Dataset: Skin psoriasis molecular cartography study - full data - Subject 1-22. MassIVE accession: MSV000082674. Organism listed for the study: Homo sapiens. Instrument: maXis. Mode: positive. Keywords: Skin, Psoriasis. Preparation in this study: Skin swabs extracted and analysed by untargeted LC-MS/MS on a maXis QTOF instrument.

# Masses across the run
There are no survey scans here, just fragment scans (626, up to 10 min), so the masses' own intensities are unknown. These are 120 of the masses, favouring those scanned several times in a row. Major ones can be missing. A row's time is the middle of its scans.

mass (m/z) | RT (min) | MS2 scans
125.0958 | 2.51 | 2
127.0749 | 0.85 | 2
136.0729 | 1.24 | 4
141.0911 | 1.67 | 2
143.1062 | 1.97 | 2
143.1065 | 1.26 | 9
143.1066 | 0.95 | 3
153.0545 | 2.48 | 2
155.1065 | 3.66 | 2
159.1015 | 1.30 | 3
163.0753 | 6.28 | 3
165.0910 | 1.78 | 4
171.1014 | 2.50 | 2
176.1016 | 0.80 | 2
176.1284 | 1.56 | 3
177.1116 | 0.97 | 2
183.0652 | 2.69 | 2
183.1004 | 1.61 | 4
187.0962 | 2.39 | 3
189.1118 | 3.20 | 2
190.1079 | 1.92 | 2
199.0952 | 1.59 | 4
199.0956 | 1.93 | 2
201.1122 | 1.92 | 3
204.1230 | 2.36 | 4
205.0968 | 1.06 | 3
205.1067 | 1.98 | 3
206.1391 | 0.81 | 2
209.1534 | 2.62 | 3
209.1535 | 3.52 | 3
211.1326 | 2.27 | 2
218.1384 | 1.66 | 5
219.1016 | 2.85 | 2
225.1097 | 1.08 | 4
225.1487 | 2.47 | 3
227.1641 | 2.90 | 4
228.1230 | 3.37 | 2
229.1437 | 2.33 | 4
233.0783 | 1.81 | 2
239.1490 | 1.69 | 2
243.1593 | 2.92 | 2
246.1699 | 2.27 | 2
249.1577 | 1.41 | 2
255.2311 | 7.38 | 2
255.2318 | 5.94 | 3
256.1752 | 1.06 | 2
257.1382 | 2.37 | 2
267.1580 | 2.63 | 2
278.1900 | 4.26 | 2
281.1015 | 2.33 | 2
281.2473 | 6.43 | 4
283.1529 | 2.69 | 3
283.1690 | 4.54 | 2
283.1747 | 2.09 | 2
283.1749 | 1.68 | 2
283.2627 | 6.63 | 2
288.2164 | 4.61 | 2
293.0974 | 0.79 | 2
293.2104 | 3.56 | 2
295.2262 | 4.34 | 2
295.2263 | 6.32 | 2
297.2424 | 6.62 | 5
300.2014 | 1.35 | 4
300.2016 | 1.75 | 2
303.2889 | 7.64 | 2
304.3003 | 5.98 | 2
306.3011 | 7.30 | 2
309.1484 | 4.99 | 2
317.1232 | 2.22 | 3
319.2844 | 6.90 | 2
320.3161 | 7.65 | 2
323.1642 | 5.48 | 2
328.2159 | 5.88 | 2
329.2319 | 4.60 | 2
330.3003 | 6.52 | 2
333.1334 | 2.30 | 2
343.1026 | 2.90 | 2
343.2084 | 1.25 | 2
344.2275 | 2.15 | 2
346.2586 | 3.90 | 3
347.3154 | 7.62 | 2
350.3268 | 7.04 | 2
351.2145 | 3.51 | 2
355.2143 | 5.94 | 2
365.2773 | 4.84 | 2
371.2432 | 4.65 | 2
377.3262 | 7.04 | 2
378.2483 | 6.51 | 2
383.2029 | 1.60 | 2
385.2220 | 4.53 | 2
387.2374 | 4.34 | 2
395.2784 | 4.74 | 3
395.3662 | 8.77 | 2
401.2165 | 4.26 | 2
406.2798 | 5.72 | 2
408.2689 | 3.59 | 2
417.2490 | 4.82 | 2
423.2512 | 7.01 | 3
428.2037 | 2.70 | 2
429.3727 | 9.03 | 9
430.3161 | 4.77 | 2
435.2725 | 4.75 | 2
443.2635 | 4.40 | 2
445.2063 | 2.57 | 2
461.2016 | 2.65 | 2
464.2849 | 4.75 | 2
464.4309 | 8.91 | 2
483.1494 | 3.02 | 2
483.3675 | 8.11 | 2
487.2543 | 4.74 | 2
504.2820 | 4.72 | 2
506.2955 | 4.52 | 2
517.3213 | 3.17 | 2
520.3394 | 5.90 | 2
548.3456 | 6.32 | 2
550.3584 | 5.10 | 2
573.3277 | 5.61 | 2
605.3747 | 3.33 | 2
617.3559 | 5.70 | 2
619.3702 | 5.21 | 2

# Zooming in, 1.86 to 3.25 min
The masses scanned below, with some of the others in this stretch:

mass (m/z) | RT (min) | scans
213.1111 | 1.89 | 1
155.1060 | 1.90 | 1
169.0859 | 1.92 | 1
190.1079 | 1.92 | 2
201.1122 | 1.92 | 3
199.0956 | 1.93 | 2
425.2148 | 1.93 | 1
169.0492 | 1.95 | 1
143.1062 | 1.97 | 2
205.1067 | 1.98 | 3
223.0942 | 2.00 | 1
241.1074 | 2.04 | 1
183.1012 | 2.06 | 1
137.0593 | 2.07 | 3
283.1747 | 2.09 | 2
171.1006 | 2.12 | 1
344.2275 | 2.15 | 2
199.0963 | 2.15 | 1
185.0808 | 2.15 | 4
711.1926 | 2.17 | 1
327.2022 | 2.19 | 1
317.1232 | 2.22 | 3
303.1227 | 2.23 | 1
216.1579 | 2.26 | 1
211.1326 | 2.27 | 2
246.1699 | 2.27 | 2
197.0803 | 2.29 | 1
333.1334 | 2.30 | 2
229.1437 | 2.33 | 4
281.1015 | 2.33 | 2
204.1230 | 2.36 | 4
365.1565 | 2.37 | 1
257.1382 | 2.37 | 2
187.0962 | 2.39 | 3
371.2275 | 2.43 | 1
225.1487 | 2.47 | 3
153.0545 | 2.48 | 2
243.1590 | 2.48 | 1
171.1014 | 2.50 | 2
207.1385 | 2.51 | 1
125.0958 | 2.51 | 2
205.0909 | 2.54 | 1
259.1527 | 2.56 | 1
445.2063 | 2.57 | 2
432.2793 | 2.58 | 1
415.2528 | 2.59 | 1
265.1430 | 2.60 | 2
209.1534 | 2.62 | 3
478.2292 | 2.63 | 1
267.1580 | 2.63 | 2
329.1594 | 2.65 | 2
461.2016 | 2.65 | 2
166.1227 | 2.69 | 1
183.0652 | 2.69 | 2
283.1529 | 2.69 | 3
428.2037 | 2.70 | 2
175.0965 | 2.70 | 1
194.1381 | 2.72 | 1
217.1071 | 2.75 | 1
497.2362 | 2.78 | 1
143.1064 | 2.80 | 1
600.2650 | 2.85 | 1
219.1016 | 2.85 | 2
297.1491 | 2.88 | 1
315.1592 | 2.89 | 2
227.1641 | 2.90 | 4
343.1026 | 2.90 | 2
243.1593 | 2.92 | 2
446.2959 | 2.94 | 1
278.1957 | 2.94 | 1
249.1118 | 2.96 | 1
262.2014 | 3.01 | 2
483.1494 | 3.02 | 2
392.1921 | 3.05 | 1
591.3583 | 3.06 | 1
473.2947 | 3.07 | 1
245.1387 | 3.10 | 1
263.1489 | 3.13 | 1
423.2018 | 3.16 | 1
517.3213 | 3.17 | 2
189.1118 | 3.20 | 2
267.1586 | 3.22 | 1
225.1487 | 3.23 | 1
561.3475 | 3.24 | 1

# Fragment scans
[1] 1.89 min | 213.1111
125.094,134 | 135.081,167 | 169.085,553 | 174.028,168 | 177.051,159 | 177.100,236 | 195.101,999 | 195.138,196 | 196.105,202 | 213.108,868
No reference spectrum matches. No formula scored well. Losses from the precursor: H2O to 195.101. By mass alone: 135.081 C9H11O+.

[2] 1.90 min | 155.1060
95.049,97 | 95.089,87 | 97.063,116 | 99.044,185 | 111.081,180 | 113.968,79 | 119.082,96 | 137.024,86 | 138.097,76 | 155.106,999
C9H15O2+; most likely C9H14O2 as [M+H]+. No structure assigned.

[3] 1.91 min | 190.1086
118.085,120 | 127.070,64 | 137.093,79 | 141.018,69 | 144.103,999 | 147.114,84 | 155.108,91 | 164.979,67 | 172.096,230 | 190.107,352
Ion formula C8H16NO4+; adduct and structure open. Estimated probability 0.95. Class: Carboxylic acids and derivatives. This scan alone may not settle the call.
Assigned peaks:
190.107: C8H16NO4+ (precursor)
172.096: C8H14NO3+ (loss of H2O)
144.103: C7H14NO2+ (loss of CH2O2)
118.085: C5H12NO2+ (loss of C3H4O2)

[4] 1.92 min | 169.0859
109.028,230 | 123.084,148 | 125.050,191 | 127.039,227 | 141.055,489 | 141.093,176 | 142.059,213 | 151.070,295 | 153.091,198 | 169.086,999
C9H13O3+; most likely C9H12O3 as [M+H]+. No structure assigned.

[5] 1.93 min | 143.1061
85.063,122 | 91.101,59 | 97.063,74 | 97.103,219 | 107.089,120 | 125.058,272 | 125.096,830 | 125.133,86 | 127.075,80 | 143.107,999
C8H15O2+; most likely C8H14O2 as [M+H]+. No structure assigned. This scan alone may not settle the call. Estimated probability 0.87.
Assigned peaks:
143.107: C8H15O2+ (precursor)
127.075: C7H11O2+ (loss of CH4)
125.096: C8H13O+ (loss of H2O)
Ranked candidates for C8H14O2 [M+H]+:
CCCC1CCCC(=O)O1 (0.28)
4-butyloxolan-2-one, CCCCC1COC(=O)C1 (0.06)
3,5-diethyloxolan-2-one, CCC1CC(CC)C(=O)O1 (0.06)
gamma-Octanolactone, CCCCC1CCC(=O)O1 (0.06)
other (0.54)

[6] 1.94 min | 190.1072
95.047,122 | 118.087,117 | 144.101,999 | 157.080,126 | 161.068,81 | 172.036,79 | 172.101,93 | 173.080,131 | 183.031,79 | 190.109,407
Ion formula C8H16NO4+; adduct and structure open. Estimated probability 0.99. Class: Carboxylic acids and derivatives.
Assigned peaks:
190.109: C8H16NO4+ (precursor)
173.080: C8H13O4+ (loss of NH3)
144.101: C7H14NO2+ (loss of CH2O2)
118.087: C5H12NO2+ (loss of C3H4O2)

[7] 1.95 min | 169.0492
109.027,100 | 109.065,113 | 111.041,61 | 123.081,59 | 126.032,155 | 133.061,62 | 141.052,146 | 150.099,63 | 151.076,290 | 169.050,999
C8H9O4+; most likely C8H8O4 as [M+H]+. No structure assigned.

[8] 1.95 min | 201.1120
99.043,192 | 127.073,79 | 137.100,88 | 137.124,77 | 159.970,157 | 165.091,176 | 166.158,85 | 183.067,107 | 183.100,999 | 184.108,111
Ion formula C10H17O4+; adduct and structure open. This scan alone may not settle the call.

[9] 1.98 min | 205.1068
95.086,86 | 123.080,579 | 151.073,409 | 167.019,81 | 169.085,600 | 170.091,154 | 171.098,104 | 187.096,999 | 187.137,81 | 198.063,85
C9H17O5+; most likely C9H16O5 as [M+H]+. No structure assigned. This scan alone may not settle the call. Estimated probability 0.75.
Assigned peaks:
187.096: C9H15O4+ (loss of H2O)
169.085: C9H13O3+ (loss of 2 H2O)
123.080: C8H11O+
95.086: C7H11+

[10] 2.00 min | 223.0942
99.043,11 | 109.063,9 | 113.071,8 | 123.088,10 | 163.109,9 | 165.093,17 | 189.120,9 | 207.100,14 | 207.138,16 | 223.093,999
Best ion formula, uncertain: C10H16NaO4+.

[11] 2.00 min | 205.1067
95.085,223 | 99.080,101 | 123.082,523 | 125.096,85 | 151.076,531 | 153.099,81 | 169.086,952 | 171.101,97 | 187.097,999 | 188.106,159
C9H17O5+; most likely C9H16O5 as [M+H]+. No structure assigned. Estimated probability 0.94.
Assigned peaks:
187.097: C9H15O4+ (loss of H2O)
169.086: C9H13O3+ (loss of 2 H2O)
151.076: C9H11O2+ (loss of 3 H2O)
125.096: C8H13O+ (loss of CH4O4)
123.082: C8H11O+
99.080: C6H11O+
95.085: C7H11+

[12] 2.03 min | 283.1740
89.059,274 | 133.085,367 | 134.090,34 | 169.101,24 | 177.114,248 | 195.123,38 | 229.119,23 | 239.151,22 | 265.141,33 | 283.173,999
[M+H]+ of C12H26O7; best candidate, uncertain: Hexaethylene glycol, OCCOCCOCCOCCOCCOCCO. This scan alone may not settle the call. Estimated probability 0.54.
Assigned peaks:
283.173: C12H27O7+ (precursor)
195.123: C8H19O5+ (loss of C4H8O2)
133.085: C6H13O3+
89.059: C4H9O2+
Ranked candidates for C12H26O7 [M+H]+:
Hexaethylene glycol, OCCOCCOCCOCCOCCOCCO (0.54)
CC(OCCOCCO)OC(C)OCCOCCO (0.04)
other (0.42)

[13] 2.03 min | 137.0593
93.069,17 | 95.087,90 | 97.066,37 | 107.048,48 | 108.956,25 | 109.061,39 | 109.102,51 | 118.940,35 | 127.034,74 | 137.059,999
Best ion formula, uncertain: C8H9O2+.

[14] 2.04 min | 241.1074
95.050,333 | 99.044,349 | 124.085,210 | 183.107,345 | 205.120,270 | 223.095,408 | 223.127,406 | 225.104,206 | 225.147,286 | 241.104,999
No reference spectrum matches. No formula scored well. Losses from the precursor: C6H10O4 to 95.050. By mass alone: 95.050 C6H7O+.

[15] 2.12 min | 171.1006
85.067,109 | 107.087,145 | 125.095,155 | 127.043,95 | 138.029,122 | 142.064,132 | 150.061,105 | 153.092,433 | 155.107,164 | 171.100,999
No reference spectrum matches. Tentative formulas, best first: C9H15O3+ 0.89. Assuming C9H15O3+: assigned product ions: 153.092 C9H13O2+, 125.095 C8H13O+, 107.087 C8H11+. Losses from the precursor: CH2O2 to 125.095.

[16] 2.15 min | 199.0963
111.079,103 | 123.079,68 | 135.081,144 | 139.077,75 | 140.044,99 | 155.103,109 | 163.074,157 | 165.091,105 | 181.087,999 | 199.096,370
C10H15O4+; most likely C10H14O4 as [M+H]+. No structure assigned. This scan alone may not settle the call. Estimated probability 0.74.
Assigned peaks:
199.096: C10H15O4+ (precursor)
181.087: C10H13O3+ (loss of H2O)
135.081: C9H11O+ (loss of CH2O2 + H2O)

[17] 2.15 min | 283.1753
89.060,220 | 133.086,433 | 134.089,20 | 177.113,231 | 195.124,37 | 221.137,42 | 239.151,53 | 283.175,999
[M+H]+, C12H26O7, OCCOCCOCCOCCOCCOCCO, Hexaethylene glycol [level 2] Stereochemistry is not determined. Compound class: Organic oxygen compounds > Organooxygen compounds.
Assigned peaks:
283.175: C12H27O7+ (precursor)
195.124: C8H19O5+ (loss of C4H8O2)
177.113: C8H17O4+
133.086: C6H13O3+
89.060: C4H9O2+

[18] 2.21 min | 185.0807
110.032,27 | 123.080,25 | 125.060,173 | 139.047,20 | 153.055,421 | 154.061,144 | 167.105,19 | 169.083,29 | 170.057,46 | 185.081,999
[M+H]+ of C9H12O4; probably 3,4,5-Trimethoxyphenol, COc1cc(O)cc(OC)c1OC or a near isomer. Estimated probability 0.70. Class: Phenols. This scan alone may not settle the call.
Assigned peaks:
185.081: C9H13O4+ (precursor)
170.057: C8H10O4+•
154.061: C8H10O3+•
153.055: C8H9O3+ (loss of CH4O)
125.060: C7H9O2+ (loss of C2H4O2)
123.080: C8H11O+ (loss of CH2O3)
Ranked candidates for C9H12O4 [M+H]+:
3,4,5-Trimethoxyphenol, COc1cc(O)cc(OC)c1OC (0.21)
2,4,5-trimethoxyphenol, COc1cc(OC)c(OC)cc1O (0.05)
2,3,5-trimethoxyphenol, COc1cc(O)c(OC)c(OC)c1 (0.04)
other (0.70)

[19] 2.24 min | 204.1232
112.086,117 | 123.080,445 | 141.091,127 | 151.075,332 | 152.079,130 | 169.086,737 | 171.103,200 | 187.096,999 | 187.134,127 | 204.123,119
Ion formula C9H18NO4+; adduct and structure open. Estimated probability 0.99.
Assigned peaks:
204.123: C9H18NO4+ (precursor)
187.096: C9H15O4+ (loss of NH3)
169.086: C9H13O3+ (loss of H2O + NH3)
151.075: C9H11O2+ (loss of 2 H2O + NH3)
141.091: C8H13O2+ (loss of CH5NO2)
123.080: C8H11O+

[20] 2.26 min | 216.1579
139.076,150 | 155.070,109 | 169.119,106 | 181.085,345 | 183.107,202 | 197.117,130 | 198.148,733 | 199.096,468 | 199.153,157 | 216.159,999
Best ion formula, uncertain: C11H22NO3+.

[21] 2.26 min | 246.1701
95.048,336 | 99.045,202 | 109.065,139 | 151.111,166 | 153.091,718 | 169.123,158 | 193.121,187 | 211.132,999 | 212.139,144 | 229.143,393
Ion formula C12H24NO4+; adduct and structure open. Estimated probability 1.00.
Assigned peaks:
229.143: C12H21O4+ (loss of NH3)
211.132: C12H19O3+ (loss of H2O + NH3)
193.121: C12H17O2+ (loss of 2 H2O + NH3)
169.123: C10H17O2+ (loss of C2H7NO2)
153.091: C9H13O2+
151.111: C10H15O+
109.065: C7H9O+
99.045: C5H7O2+
95.048: C6H7O+

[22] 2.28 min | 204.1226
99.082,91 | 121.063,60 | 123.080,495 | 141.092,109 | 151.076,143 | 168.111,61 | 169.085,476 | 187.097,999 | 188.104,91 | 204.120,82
Ion formula C9H18NO4+; adduct and structure open. Estimated probability 1.00.
Assigned peaks:
187.097: C9H15O4+ (loss of NH3)
169.085: C9H13O3+ (loss of H2O + NH3)
151.076: C9H11O2+ (loss of 2 H2O + NH3)
141.092: C8H13O2+ (loss of CH5NO2)
123.080: C8H11O+
99.082: C6H11O+

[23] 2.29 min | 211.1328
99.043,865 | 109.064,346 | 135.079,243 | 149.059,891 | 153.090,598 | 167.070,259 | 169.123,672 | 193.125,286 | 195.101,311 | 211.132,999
C12H19O3+; most likely C12H18O3 as [M+H]+. No structure assigned. Estimated probability 0.92.
Assigned peaks:
211.132: C12H19O3+ (precursor)
195.101: C11H15O3+ (loss of CH4)
169.123: C10H17O2+ (loss of C2H2O)
167.070: C9H11O3+ (loss of C3H8)
153.090: C9H13O2+ (loss of C3H6O)
149.059: C9H9O2+
109.064: C7H9O+
99.043: C5H7O2+

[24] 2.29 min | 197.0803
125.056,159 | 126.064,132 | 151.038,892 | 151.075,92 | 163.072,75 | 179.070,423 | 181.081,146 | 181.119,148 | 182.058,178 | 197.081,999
C10H13O4+; most likely C10H12O4 as [M+H]+. No structure assigned. Estimated probability 0.84.
Assigned peaks:
197.081: C10H13O4+ (precursor)
182.058: C9H10O4+•
179.070: C10H11O3+ (loss of H2O)
151.075: C9H11O2+ (loss of CH2O2)
151.038: C8H7O3+ (loss of C2H6O)

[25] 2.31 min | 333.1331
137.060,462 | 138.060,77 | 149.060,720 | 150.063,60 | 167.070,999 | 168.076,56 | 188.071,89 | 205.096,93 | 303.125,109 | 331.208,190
Ion formula C18H21O6+; adduct and structure open. This scan alone may not settle the call. Estimated probability 0.98.
Assigned peaks:
167.070: C9H11O3+
149.060: C9H9O2+
137.060: C8H9O2+

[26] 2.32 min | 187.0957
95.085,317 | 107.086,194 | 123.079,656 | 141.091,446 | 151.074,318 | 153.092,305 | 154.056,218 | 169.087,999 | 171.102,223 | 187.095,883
Ion formula C9H15O4+; adduct and structure open. Estimated probability 0.99.
Assigned peaks:
187.095: C9H15O4+ (precursor)
169.087: C9H13O3+ (loss of H2O)
151.074: C9H11O2+ (loss of 2 H2O)
141.091: C8H13O2+ (loss of CH2O2)
123.079: C8H11O+ (loss of CH2O2 + H2O)
107.086: C8H11+ (loss of CH4O4)
95.085: C7H11+ (loss of C2H4O4)

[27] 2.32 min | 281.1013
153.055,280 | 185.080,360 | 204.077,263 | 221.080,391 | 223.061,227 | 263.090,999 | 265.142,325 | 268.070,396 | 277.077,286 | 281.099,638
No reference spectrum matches. No formula scored well. Losses from the precursor: H2O to 263.090, C2H4O2 to 221.080.

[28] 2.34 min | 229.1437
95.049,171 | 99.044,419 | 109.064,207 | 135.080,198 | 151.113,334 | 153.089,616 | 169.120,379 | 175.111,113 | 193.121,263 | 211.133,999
C12H21O4+; most likely C12H20O4 as [M+H]+. No structure assigned. Estimated probability 0.95.
Assigned peaks:
211.133: C12H19O3+ (loss of H2O)
193.121: C12H17O2+ (loss of 2 H2O)
175.111: C12H15O+ (loss of 3 H2O)
151.113: C10H15O+ (loss of C2H6O3)
135.080: C9H11O+
109.064: C7H9O+
99.044: C5H7O2+
95.049: C6H7O+

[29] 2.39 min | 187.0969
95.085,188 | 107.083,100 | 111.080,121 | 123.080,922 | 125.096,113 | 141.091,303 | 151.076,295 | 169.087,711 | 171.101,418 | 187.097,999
Ion formula C9H15O4+; adduct and structure open. Estimated probability 1.00.
Assigned peaks:
187.097: C9H15O4+ (precursor)
169.087: C9H13O3+ (loss of H2O)
151.076: C9H11O2+ (loss of 2 H2O)
141.091: C8H13O2+ (loss of CH2O2)
125.096: C8H13O+ (loss of CH2O3)
123.080: C8H11O+ (loss of CH2O2 + H2O)
111.080: C7H11O+ (loss of C2H4O3)
95.085: C7H11+ (loss of C2H4O4)

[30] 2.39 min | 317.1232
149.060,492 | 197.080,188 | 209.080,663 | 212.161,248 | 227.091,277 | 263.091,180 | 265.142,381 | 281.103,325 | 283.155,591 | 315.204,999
Best ion formula, uncertain: C14H21O8+. This scan alone may not settle the call.

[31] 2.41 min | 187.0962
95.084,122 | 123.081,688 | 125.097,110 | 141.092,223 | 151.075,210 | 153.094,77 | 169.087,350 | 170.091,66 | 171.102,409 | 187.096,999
C9H15O4+; most likely C9H14O4 as [M+H]+. No structure assigned. Estimated probability 0.79.
Assigned peaks:
187.096: C9H15O4+ (precursor)
169.087: C9H13O3+ (loss of H2O)
151.075: C9H11O2+ (loss of 2 H2O)
125.097: C8H13O+ (loss of CH2O3)
123.081: C8H11O+ (loss of CH2O2 + H2O)

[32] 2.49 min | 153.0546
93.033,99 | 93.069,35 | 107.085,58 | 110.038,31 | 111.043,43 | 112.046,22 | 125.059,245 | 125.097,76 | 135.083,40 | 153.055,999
C8H9O3+; most likely C8H8O3 as [M+H]+. No structure assigned. Estimated probability 0.94.
Assigned peaks:
153.055: C8H9O3+ (precursor)
125.059: C7H9O2+ (loss of CO)
111.043: C6H7O2+ (loss of C2H2O)
93.033: C6H5O+ (loss of C2H4O2)
Ranked candidates for C8H8O3 [M+H]+:
4-methoxy-3-methylcyclohexa-3,5-diene-1,2-dione, COC1=C(C)C(=O)C(=O)C=C1 (0.12)
3-Hydroxyphenylacetic acid, O=C(O)Cc1cccc(O)c1 (0.06)
Vanillin, COc1cc(C=O)ccc1O (0.06)
other (0.76)

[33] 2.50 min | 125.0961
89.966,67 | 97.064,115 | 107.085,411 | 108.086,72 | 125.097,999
C8H13O+; most likely C8H12O as [M+H]+. No structure assigned. Estimated probability 0.91.
Assigned peaks:
125.097: C8H13O+ (precursor)
107.085: C8H11+ (loss of H2O)
97.064: C6H9O+ (loss of C2H4)

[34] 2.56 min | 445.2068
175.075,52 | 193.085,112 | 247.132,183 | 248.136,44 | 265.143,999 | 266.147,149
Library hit: CC(C=CC1(O)C2(C)COC1(C)CC(OC1OC(CO)C(O)C(O)C1O)C2)=CC(=O)O; C21H32O10; [M+H]+. No standard was run, so an isomer is possible. (Prenol lipids).
Assigned peaks:
265.143: C15H21O4+
247.132: C15H19O3+
193.085: C11H13O3+

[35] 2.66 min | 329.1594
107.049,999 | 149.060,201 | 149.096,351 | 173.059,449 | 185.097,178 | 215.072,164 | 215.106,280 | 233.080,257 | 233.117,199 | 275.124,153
C16H25O7+; most likely C16H24O7 as [M+H]+. No structure assigned. Estimated probability 0.96.
Assigned peaks:
233.117: C14H17O3+
233.080: C13H13O4+
215.106: C14H15O2+
215.072: C13H11O3+
185.097: C13H13O+
173.059: C11H9O2+
149.096: C10H13O+
149.060: C9H9O2+
107.049: C7H7O+
Ranked candidates for C16H24O7 [M+H]+:
Rhododendrin, CC(CCc1ccc(O)cc1)OC1OC(CO)C(O)C(O)C1O (0.24)
CC(O)CCc1ccc(OC2OC(CO)C(O)C(O)C2O)cc1 (0.03)
other (0.73)

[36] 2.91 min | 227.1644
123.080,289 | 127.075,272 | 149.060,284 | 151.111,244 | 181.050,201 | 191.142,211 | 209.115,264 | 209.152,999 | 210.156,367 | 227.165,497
Ion formula C13H23O3+; adduct and structure open. Estimated probability 0.98.
Assigned peaks:
227.165: C13H23O3+ (precursor)
209.152: C13H21O2+ (loss of H2O)
191.142: C13H19O+ (loss of 2 H2O)
151.111: C10H15O+ (loss of C3H8O2)
127.075: C7H11O2+
123.080: C8H11O+

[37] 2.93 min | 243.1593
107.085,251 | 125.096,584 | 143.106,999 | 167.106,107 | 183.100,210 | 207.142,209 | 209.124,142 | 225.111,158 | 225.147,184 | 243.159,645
Ion formula C13H23O4+; adduct and structure open. Estimated probability 0.94.
Assigned peaks:
243.159: C13H23O4+ (precursor)
225.147: C13H21O3+ (loss of H2O)
183.100: C10H15O3+ (loss of C3H8O)
167.106: C10H15O2+ (loss of C3H8O2)
143.106: C8H15O2+
125.096: C8H13O+
107.085: C8H11+

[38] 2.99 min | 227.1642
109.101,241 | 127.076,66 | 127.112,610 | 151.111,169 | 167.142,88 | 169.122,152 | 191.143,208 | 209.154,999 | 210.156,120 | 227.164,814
Ion formula C13H23O3+; adduct and structure open. Estimated probability 1.00.
Assigned peaks:
227.164: C13H23O3+ (precursor)
209.154: C13H21O2+ (loss of H2O)
191.143: C13H19O+ (loss of 2 H2O)
169.122: C10H17O2+ (loss of C3H6O)
167.142: C11H19O+ (loss of C2H4O2)
151.111: C10H15O+ (loss of C3H8O2)
127.112: C8H15O+
127.076: C7H11O2+
109.101: C8H13+

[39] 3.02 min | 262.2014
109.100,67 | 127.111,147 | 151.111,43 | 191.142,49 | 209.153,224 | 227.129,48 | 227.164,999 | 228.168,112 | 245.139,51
C13H28NO4+; most likely C13H24O4 as [M+NH4]+. No structure assigned. Estimated probability 0.99.
Assigned peaks:
227.164: C13H23O3+ (loss of H2O + NH3)
209.153: C13H21O2+ (loss of 2 H2O + NH3)
191.142: C13H19O+
151.111: C10H15O+
127.111: C8H15O+
109.100: C8H13+

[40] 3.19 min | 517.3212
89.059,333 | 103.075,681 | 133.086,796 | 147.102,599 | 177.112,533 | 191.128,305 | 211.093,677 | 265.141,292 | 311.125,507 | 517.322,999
C23H49O12+; most likely C23H48O12 as [M+H]+. No structure assigned. Estimated probability 0.75. Class: Organooxygen compounds.
Assigned peaks:
517.322: C23H49O12+ (precursor)
265.141: C15H21O4+
191.128: C9H19O4+
177.112: C8H17O4+
147.102: C7H15O3+
133.086: C6H13O3+
103.075: C5H11O2+
89.059: C4H9O2+
Ranked candidates for C23H48O12 [M+H]+:
COCCOCCOCCOCCOCCOCCOCCOCCOCCOCCOCCO (0.38)
OCCCOCCOCCOCCOCCOCCOCCOCCOCCOCCOCCO (0.07)
CC(O)COCCOCCOCCOCCOCCOCCOCCOCCOCCOCCO (0.04)
other (0.51)

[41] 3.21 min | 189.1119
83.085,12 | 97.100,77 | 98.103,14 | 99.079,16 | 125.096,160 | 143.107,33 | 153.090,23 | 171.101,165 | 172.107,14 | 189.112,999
[M+H]+ of Azelaic acid (C9H16O4); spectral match. O=C(O)CCCCCCCC(=O)O. (Lipids and lipid-like molecules / Fatty Acyls).
Assigned peaks:
189.112: C9H17O4+ (precursor)
171.101: C9H15O3+ (loss of H2O)
153.090: C9H13O2+ (loss of 2 H2O)
143.107: C8H15O2+ (loss of CH2O2)
125.096: C8H13O+ (loss of CH2O2 + H2O)
97.100: C7H13+ (loss of C2H4O4)
83.085: C6H11+

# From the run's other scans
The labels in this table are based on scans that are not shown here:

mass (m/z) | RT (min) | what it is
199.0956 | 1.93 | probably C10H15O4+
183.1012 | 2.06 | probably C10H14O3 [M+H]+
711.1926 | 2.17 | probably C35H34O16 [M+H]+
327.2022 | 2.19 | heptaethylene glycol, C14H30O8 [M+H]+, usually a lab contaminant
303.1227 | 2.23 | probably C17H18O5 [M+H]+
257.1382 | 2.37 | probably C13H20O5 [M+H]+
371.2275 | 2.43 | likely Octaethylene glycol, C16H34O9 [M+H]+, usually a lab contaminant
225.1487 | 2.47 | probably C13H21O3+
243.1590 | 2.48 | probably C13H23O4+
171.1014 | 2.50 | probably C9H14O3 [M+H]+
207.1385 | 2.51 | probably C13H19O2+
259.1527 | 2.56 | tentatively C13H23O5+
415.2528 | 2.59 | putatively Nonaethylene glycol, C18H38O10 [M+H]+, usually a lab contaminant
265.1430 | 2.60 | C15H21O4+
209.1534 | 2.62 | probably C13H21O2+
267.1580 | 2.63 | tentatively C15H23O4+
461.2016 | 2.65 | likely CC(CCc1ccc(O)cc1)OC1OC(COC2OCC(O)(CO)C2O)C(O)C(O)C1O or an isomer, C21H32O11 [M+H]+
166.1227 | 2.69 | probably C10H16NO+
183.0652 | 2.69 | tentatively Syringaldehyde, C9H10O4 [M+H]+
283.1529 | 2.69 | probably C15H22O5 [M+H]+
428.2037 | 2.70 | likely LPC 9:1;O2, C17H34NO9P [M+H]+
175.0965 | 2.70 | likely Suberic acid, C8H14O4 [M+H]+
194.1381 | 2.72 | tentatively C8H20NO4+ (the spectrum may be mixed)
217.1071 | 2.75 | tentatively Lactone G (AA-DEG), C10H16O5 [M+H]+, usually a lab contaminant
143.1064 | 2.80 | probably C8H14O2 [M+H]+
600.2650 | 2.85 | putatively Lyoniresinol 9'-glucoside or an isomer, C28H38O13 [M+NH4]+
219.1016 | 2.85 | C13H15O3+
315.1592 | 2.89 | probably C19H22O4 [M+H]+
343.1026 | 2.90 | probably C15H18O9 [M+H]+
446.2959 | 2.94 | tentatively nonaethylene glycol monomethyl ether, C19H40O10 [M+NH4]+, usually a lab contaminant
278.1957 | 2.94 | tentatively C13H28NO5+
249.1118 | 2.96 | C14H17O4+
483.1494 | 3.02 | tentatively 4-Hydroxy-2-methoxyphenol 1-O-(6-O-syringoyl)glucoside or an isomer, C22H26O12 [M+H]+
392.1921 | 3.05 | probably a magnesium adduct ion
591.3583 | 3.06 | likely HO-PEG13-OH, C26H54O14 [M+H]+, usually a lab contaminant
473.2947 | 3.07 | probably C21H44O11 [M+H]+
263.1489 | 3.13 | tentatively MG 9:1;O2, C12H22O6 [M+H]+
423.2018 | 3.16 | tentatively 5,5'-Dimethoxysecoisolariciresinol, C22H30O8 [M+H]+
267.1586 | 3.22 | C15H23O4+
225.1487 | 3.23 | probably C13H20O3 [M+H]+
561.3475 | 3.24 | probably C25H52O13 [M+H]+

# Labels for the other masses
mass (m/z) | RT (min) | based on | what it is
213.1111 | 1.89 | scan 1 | unknown
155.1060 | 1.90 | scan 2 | probably C9H14O2 [M+H]+
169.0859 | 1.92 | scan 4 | probably C9H12O3 [M+H]+
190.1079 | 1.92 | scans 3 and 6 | probably C8H16NO4+
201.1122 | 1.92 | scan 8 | probably C10H17O4+
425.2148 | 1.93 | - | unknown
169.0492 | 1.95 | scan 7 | probably C8H8O4 [M+H]+
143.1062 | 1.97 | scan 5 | probably C8H14O2 [M+H]+
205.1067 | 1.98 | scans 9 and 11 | probably C9H16O5 [M+H]+
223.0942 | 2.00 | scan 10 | tentatively C10H16NaO4+
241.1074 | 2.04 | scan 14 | unknown
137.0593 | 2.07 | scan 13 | tentatively C8H9O2+
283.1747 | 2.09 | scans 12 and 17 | putatively Hexaethylene glycol, C12H26O7 [M+H]+, usually a lab contaminant
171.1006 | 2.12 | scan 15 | unknown
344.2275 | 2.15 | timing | probably [M+NH4]+ of the molecule that gives 327.2022 (heptaethylene glycol), usually a lab contaminant
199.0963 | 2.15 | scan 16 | probably C10H14O4 [M+H]+
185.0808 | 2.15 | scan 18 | likely 3,4,5-Trimethoxyphenol or an isomer, C9H12O4 [M+H]+
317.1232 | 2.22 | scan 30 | tentatively C14H21O8+
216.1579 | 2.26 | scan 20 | tentatively C11H22NO3+
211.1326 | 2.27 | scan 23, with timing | probably [M+H-H2O]+ of the molecule that gives 229.1437 (C12H20O4)
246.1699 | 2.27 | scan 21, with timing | probably [M+NH4]+ of the molecule that gives 229.1437 (C12H20O4)
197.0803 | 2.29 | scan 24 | probably C10H12O4 [M+H]+
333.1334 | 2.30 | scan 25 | probably C18H21O6+
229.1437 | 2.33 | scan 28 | probably C12H20O4 [M+H]+
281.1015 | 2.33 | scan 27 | unknown
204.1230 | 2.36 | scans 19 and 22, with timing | probably [M+NH4]+ of the molecule that gives 187.0962 (C9H14O4)
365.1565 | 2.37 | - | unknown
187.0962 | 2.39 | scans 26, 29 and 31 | probably C9H14O4 [M+H]+
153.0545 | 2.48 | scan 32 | probably C8H8O3 [M+H]+
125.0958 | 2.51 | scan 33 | probably C8H12O [M+H]+
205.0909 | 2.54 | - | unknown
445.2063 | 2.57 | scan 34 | putatively CC(C=CC1(O)C2(C)COC1(C)CC(OC1OC(CO)C(O)C(O)C1O)C2)=CC(=O)O or an isomer, C21H32O10 [M+H]+
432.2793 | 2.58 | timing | probably [M+NH4]+ of the molecule that gives 415.2528 (putatively Nonaethylene glycol), usually a lab contaminant
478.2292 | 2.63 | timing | probably [M+NH4]+ of the molecule that gives 461.2016 (C21H32O11)
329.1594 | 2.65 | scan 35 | probably C16H24O7 [M+H]+
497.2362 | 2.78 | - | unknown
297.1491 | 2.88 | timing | probably [M+H-H2O]+ of the molecule that gives 315.1592 (C19H22O4)
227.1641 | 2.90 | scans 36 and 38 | C13H23O3+
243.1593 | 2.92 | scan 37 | C13H23O4+
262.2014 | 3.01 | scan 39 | probably C13H24O4 [M+NH4]+
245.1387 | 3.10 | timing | probably [M+H-H2O]+ of the molecule that gives 263.1489 (tentatively MG 9:1;O2)
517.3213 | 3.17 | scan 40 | probably C23H48O12 [M+H]+
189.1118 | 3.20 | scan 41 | putatively Azelaic acid, C9H16O4 [M+H]+

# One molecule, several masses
- At 2.19 min, 2 masses probably come from one molecule, heptaethylene glycol (C14H30O8), usually a lab contaminant: 327.2022 [M+H]+ and 344.2275 [M+NH4]+.
- At 2.33 min, 3 masses probably come from one molecule, C12H20O4: 229.1437 [M+H]+, 246.1699 [M+NH4]+ and 211.1326 [M+H-H2O]+.
- At 2.39 min, 2 masses probably come from one molecule, C9H14O4: 187.0962 [M+H]+ and 204.1230 [M+NH4]+.
- At 2.59 min, 2 masses probably come from one molecule, putatively Nonaethylene glycol (C18H38O10), usually a lab contaminant: 415.2528 [M+H]+ and 432.2793 [M+NH4]+.
- At 2.65 min, 2 masses probably come from one molecule, likely CC(CCc1ccc(O)cc1)OC1OC(COC2OCC(O)(CO)C2O)C(O)C(O)C1O or an isomer (C21H32O11): 461.2016 [M+H]+ and 478.2292 [M+NH4]+.
- At 2.89 min, 2 masses probably come from one molecule, C19H22O4: 315.1592 [M+H]+ and 297.1491 [M+H-H2O]+.
- At 3.13 min, 2 masses probably come from one molecule, tentatively MG 9:1;O2 (C12H22O6): 263.1489 [M+H]+ and 245.1387 [M+H-H2O]+.